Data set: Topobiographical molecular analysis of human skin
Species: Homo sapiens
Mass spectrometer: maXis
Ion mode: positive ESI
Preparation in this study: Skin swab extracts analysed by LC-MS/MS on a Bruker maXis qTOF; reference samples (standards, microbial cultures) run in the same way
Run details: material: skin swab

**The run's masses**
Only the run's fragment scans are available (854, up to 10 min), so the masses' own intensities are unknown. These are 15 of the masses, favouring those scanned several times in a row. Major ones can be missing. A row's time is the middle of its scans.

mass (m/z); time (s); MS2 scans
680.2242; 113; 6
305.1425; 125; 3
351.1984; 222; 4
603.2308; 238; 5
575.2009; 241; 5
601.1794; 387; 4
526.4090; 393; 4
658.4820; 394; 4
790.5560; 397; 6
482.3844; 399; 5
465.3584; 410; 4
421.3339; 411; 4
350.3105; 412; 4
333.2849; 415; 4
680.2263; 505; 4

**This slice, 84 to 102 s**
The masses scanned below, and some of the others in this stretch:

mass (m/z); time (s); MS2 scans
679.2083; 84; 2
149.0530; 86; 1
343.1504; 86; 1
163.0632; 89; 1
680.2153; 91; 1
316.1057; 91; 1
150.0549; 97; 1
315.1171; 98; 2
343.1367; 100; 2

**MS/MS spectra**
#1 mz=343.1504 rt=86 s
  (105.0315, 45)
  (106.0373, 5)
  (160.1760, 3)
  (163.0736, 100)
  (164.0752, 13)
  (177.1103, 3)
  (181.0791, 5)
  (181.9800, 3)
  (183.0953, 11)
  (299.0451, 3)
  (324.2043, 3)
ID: Tentatively Di(propylene glycol) dibenzoate, CC(COCC(C)OC(=O)c1ccccc1)OC(=O)c1ccccc1 or a related isomer (C20H22O5, [M+H]+). This scan alone may not settle the call.
Structure candidates for C20H22O5 [M+H]+, most likely first: 0.47 Di(propylene glycol) dibenzoate, CC(COCC(C)OC(=O)c1ccccc1)OC(=O)c1ccccc1; 0.16 2-(2-benzoyloxypropoxy)propyl benzoate, CC(COC(=O)c1ccccc1)OCC(C)OC(=O)c1ccccc1; 0.05 3-(3-benzoyloxypropoxy)propyl benzoate, O=C(OCCCOCCCOC(=O)c1ccccc1)c1ccccc1; 0.05 2-(1-benzoyloxypropan-2-yloxy)propyl benzoate, CC(COC(=O)c1ccccc1)OC(C)COC(=O)c1ccccc1; 0.27 not listed
Peak formulas, by exact mass: 163.0736 C10H11O2+; 105.0315 C7H5O+

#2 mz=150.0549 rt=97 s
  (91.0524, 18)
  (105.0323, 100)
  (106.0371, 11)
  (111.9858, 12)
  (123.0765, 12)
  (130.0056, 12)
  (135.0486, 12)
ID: Tentative composition C8H8NO2+.
Peak formulas, by exact mass: 105.0323 C7H5O+ loss of CH3NO; 91.0524 C7H7+ loss of CHNO2

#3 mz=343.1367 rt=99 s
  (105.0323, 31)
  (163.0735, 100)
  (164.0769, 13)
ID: Tentative composition C16H23O8+. This ion alone may not settle the call.
Peak formulas, by exact mass: 163.0735 C10H11O2+; 105.0323 C7H5O+

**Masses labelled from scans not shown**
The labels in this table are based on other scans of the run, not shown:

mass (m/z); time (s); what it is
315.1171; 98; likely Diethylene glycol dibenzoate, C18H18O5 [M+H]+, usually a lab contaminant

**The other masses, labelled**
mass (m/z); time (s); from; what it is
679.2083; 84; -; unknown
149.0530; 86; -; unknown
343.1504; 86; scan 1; tentatively Di(propylene glycol) dibenzoate or an isomer, C20H22O5 [M+H]+, usually a lab contaminant
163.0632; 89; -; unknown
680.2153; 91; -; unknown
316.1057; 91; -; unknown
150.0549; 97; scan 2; tentatively C8H8NO2+
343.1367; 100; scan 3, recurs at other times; tentatively C16H23O8+ (perhaps background, or a peak's tail)